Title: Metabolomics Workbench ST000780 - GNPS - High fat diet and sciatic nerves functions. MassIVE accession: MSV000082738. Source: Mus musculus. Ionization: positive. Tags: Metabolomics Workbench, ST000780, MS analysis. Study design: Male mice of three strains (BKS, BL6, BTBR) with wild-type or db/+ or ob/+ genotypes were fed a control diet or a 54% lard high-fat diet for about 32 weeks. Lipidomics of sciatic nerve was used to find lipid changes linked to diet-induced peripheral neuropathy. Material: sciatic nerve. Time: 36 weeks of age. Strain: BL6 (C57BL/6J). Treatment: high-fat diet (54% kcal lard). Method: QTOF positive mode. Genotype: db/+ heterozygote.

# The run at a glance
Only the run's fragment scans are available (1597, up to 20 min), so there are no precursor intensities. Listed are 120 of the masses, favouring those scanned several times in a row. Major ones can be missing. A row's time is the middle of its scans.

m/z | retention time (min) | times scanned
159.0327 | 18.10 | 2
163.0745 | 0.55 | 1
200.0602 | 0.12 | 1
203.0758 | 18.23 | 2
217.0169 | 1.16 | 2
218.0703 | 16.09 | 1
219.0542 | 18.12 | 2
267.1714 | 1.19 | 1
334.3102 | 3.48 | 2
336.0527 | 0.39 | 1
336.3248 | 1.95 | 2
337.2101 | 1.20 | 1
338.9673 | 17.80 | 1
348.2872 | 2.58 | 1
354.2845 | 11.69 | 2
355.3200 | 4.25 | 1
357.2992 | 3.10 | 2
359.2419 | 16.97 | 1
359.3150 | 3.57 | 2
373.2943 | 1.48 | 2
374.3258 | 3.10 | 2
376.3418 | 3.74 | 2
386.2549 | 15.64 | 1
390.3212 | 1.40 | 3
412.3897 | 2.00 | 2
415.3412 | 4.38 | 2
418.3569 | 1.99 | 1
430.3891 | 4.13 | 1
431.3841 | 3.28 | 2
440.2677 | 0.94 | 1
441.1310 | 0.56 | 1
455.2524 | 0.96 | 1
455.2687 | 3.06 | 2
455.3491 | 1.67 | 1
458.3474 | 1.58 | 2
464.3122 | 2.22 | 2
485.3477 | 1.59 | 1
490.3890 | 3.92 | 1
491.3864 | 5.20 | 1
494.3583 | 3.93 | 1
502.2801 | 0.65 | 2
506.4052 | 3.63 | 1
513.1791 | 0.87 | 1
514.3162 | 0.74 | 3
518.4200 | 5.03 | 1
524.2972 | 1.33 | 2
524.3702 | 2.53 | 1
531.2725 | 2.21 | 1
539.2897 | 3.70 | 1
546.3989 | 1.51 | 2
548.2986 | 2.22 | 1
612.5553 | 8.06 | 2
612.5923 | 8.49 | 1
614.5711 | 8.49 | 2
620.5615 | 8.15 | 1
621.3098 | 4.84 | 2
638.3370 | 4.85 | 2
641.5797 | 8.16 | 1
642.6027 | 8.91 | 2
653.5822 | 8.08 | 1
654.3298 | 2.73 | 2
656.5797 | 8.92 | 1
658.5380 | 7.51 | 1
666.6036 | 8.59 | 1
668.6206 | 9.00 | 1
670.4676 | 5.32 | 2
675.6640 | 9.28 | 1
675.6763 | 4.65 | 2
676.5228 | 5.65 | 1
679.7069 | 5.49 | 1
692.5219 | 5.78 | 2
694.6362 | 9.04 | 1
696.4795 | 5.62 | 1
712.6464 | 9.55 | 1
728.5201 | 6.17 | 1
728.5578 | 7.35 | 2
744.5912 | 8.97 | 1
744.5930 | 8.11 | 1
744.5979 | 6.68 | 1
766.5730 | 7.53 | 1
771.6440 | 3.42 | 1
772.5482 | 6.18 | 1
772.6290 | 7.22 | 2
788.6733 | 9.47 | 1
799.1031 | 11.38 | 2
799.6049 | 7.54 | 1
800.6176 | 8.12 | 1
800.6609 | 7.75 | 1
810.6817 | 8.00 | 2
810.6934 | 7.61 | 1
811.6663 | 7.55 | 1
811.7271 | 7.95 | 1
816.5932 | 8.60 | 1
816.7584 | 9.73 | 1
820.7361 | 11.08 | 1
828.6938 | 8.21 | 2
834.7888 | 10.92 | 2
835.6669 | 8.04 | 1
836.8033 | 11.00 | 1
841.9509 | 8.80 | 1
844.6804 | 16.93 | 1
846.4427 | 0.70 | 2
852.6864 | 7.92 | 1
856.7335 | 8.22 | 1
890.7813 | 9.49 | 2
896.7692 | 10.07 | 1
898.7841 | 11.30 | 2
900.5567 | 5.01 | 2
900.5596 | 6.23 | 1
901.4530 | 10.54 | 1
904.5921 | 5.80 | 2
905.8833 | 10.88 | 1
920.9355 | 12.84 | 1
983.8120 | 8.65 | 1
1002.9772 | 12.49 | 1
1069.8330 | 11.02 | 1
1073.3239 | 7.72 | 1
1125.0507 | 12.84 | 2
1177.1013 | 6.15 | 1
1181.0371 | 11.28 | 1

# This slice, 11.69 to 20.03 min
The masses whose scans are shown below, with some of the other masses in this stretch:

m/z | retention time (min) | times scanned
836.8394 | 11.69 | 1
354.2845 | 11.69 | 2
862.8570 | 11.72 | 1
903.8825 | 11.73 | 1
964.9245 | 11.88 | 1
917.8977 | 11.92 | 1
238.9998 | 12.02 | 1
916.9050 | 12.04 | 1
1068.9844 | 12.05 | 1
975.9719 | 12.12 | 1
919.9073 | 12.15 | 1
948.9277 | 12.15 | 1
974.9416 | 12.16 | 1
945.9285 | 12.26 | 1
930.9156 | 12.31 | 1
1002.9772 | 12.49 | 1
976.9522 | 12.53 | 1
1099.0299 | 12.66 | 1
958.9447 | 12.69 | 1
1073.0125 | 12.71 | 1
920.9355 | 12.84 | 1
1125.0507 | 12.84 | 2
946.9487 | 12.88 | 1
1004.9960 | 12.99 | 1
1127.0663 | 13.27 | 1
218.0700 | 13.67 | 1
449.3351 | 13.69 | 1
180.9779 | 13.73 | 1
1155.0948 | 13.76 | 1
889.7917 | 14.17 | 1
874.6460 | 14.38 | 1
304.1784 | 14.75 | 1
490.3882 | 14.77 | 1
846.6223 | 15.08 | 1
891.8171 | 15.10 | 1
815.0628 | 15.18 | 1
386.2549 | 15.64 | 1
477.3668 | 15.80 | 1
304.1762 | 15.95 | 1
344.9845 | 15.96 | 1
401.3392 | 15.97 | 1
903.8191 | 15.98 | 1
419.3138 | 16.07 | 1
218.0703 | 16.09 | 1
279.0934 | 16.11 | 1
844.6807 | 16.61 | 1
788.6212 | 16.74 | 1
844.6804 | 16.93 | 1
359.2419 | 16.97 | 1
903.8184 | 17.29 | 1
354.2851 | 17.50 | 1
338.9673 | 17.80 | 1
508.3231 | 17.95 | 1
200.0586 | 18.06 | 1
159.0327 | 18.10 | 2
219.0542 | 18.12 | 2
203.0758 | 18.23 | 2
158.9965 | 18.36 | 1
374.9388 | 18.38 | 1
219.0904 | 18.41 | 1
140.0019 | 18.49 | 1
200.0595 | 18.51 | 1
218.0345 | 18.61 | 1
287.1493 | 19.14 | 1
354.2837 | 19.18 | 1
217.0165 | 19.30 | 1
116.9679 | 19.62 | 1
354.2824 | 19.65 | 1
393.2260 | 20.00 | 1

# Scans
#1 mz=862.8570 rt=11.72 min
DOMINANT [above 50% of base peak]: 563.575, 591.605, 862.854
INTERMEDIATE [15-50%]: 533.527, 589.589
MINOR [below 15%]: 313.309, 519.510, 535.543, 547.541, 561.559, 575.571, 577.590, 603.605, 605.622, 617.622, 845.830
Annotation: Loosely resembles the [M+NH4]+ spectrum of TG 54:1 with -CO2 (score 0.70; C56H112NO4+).

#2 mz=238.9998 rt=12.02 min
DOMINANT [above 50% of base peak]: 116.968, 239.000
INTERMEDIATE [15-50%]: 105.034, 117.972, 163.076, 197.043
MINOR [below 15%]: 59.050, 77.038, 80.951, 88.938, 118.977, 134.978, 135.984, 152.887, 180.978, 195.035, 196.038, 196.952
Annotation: Low-mass fragments fit 77.038 C6H5+.

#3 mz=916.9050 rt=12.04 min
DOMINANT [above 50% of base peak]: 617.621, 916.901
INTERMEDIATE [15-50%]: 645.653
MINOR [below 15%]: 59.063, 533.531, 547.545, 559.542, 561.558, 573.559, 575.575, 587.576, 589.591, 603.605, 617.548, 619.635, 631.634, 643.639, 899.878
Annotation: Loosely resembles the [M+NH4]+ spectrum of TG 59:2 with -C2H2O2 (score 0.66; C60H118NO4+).

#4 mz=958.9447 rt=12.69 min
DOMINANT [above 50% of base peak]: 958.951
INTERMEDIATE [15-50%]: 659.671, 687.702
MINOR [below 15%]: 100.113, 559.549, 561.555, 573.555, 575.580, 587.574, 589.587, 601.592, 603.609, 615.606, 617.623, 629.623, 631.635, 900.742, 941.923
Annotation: Mass differences fit NH3 to 941.923. Low-mass fragments fit 100.113 C6H14N+.

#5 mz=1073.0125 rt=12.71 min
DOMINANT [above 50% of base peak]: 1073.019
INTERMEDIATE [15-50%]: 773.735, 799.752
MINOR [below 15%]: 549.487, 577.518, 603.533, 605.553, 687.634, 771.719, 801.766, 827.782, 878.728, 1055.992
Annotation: Ion formula C69H134NO6+; adduct and structure open.

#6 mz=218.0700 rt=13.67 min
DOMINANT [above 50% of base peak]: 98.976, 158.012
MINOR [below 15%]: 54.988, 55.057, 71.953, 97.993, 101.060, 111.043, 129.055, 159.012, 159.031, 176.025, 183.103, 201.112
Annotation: Probably not a sample metabolite as such: calcium adduct ion, CaC7H16NO4+. (p = 0.62)

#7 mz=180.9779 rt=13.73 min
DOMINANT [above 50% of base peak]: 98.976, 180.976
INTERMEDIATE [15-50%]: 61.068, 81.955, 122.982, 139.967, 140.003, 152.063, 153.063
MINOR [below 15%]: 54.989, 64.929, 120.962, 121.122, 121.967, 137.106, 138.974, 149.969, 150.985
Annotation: Probably not a sample metabolite as such: iron adduct ion, FeC4H8NO2Na+. (p = 0.76)

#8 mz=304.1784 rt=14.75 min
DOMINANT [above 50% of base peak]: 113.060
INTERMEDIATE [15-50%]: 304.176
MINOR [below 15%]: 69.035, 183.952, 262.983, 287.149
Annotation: Low-mass fragments fit 113.060 C6H9O2+. Formula candidates: C14H27ClN3O2+, score 0.18.

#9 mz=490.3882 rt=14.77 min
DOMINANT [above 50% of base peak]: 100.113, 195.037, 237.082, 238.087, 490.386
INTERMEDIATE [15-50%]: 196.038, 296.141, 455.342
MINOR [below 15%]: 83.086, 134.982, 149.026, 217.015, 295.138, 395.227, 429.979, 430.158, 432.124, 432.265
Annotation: Low-mass fragments fit 100.113 C6H14N+, 83.086 C6H11+.

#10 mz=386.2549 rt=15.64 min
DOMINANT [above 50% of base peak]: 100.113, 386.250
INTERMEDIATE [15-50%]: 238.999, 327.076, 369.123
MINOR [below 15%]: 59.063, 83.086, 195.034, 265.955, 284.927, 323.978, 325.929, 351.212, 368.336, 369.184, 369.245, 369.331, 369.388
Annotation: Low-mass fragments fit 100.113 C6H14N+, 83.086 C6H11+.

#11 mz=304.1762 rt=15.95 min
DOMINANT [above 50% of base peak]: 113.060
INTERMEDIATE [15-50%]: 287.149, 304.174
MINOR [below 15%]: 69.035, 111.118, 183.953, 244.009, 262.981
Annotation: Formula candidates: C14H26NO6+, score 0.42.

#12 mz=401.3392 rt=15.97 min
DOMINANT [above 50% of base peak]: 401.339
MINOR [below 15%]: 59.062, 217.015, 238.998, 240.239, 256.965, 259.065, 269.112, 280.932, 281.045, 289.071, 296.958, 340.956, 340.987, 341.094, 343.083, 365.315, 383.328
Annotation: Ion formula probably C27H45O2+.

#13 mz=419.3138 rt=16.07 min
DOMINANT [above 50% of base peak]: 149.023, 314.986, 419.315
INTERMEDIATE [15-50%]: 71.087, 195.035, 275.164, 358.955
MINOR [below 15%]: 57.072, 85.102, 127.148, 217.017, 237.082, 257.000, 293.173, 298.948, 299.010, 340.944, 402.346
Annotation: Ion formula C26H43O4+; adduct and structure open.

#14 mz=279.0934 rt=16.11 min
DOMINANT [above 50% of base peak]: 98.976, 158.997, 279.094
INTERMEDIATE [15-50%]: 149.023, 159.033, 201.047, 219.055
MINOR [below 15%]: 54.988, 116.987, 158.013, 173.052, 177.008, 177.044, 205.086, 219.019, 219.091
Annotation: Ion formula C18H16OP+; adduct and structure open. Much of the strong signal is not assigned to this ion.

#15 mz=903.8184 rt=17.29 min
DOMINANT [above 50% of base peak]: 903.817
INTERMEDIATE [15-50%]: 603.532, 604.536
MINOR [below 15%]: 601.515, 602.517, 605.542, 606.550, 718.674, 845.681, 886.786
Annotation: Ion formula probably C57H108NO6+. What was isolated is the M+1 isotope of that ion.

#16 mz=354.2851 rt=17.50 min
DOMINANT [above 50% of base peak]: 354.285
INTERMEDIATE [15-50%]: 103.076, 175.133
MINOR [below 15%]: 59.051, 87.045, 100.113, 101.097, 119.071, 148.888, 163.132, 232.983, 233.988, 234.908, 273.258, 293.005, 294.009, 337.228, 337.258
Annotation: C17H40NO6+; most likely C17H36O6 as [M+NH4]+. No structure assigned. (p = 0.83).
Peak assignments:
- 354.285 C17H40NO6+ (precursor)
- 337.258 C17H37O6+ (loss of NH3)
- 175.133 C9H19O3+
- 119.071 C5H11O3+
- 103.076 C5H11O2+
- 101.097 C6H13O+
- 87.045 C4H7O2+
Ranked candidates for C17H36O6 [M+NH4]+:
- CCCCOCCOCCOCOCCOCCOCCCC: 36%
- other: 64%

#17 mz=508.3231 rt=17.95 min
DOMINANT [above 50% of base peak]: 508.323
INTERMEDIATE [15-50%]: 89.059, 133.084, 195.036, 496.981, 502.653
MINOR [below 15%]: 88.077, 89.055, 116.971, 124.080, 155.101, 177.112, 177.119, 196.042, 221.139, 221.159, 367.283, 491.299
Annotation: Mass differences fit NH3 to 491.299. Low-mass fragments fit 89.059 C4H9O2+, 88.077 C4H10NO+.

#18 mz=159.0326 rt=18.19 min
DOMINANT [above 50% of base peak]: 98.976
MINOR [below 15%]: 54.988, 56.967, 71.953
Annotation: Likely inorganic or metal-containing ion. (p = 0.80)

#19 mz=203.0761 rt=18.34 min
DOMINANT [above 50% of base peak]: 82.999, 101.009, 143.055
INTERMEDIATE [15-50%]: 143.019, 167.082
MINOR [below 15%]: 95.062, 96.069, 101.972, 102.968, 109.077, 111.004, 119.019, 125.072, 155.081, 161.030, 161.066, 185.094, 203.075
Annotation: Mass differences fit C2H4O2 to 143.055.

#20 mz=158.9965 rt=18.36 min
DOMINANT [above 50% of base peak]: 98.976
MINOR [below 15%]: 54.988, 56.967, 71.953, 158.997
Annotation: Likely inorganic or metal-containing ion. (p = 0.80)

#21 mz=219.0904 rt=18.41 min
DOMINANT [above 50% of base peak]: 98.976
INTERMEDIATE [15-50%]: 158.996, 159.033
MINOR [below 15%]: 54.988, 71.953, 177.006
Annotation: Likely metal adduct ion. (p = 0.71)

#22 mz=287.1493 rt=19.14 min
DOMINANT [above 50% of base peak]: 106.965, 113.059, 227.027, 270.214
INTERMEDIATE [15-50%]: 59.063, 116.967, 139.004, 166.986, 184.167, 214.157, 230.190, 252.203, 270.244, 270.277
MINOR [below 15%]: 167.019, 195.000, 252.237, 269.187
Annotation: Likely C=C(C)C(=O)OCCOCCOCCOC(=O)C(=C)C (C14H22O6, [M+H]+).

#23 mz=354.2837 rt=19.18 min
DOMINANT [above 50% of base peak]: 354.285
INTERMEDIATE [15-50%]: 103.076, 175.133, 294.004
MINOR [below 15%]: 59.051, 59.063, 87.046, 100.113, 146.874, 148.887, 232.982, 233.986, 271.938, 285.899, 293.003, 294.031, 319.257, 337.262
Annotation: C17H40NO6+; most likely C17H36O6 as [M+NH4]+. No structure assigned.

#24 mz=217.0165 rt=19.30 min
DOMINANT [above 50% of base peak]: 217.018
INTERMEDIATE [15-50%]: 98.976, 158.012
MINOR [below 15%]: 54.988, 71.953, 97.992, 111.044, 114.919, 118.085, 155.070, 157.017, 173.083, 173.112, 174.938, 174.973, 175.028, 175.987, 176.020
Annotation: Probably not a sample metabolite as such: iron adduct ion, FeC10H11NO+. (p = 0.55)

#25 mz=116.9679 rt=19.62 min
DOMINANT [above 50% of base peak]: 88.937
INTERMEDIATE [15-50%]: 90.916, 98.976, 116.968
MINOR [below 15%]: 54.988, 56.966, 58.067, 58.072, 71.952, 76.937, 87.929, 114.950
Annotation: Likely inorganic or metal-containing ion. (p = 0.80)

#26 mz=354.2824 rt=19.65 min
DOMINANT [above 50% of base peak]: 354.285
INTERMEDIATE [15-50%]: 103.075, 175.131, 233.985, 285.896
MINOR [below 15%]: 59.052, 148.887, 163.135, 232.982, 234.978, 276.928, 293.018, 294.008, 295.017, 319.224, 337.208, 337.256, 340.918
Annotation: Ion formula probably C17H40NO6+.

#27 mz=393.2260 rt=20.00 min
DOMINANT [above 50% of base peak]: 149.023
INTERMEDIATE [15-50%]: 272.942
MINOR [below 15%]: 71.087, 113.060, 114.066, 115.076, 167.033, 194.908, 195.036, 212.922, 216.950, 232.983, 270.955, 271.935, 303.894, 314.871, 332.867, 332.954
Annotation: Low-mass fragments fit 115.076 C6H11O2+, 114.066 C4H8N3O+.

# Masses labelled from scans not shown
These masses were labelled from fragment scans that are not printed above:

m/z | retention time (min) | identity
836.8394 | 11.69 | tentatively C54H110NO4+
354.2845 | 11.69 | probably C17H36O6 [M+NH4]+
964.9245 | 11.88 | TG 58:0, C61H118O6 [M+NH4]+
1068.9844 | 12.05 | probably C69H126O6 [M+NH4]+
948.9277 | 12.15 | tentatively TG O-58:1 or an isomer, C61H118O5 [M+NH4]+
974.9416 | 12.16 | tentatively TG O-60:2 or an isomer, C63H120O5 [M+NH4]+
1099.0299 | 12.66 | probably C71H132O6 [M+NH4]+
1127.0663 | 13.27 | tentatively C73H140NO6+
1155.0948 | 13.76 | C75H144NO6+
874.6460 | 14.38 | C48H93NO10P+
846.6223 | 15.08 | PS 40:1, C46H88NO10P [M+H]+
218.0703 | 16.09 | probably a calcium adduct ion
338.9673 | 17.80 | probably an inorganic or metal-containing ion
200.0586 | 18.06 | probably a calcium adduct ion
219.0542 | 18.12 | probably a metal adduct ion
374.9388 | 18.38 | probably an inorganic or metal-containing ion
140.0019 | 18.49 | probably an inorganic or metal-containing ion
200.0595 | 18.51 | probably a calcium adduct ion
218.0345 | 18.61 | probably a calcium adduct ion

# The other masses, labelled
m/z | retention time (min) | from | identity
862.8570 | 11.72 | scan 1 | unlabelled
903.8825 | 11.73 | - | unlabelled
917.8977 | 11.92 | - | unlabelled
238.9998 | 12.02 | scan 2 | unlabelled
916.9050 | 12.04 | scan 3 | unlabelled
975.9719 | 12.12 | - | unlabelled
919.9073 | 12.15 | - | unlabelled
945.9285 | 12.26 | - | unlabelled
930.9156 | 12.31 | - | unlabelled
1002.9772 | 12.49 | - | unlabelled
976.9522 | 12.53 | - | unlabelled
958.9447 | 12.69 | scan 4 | unlabelled
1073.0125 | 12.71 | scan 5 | probably C69H134NO6+
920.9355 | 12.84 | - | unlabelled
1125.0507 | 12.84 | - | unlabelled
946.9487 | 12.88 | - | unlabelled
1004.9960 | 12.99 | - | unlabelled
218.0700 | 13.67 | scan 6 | probably a calcium adduct ion
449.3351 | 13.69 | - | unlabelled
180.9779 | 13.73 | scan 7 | probably an iron adduct ion
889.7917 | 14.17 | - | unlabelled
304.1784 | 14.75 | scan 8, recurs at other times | unlabelled (perhaps background, or a peak's tail)
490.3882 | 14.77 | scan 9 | unlabelled
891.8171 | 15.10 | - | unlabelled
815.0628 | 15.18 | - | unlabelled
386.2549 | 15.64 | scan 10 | unlabelled
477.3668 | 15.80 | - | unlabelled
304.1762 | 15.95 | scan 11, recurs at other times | unlabelled (perhaps background, or a peak's tail)
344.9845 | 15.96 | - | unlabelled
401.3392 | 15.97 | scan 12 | tentatively C27H45O2+
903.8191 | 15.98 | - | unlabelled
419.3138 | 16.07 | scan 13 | probably C26H43O4+
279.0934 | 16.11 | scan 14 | probably C18H16OP+ (the spectrum may be mixed)
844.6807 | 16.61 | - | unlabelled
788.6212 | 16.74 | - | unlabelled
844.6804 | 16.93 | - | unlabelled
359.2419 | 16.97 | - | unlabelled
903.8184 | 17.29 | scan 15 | perhaps an isotope peak of C57H108NO6+
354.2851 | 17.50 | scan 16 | probably C17H36O6 [M+NH4]+
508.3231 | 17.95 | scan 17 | unlabelled
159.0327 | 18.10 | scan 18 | probably an inorganic or metal-containing ion
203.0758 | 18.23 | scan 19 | unlabelled
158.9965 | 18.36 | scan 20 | probably an inorganic or metal-containing ion
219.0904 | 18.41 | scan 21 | probably a metal adduct ion
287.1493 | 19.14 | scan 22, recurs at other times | likely C=C(C)C(=O)OCCOCCOCCOC(=O)C(=C)C, C14H22O6 [M+H]+, usually a lab contaminant (perhaps background, or a peak's tail)
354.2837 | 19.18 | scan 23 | probably C17H36O6 [M+NH4]+
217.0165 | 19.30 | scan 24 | probably an iron adduct ion
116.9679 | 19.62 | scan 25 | probably an inorganic or metal-containing ion
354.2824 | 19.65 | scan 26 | tentatively C17H40NO6+
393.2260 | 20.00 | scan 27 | unlabelled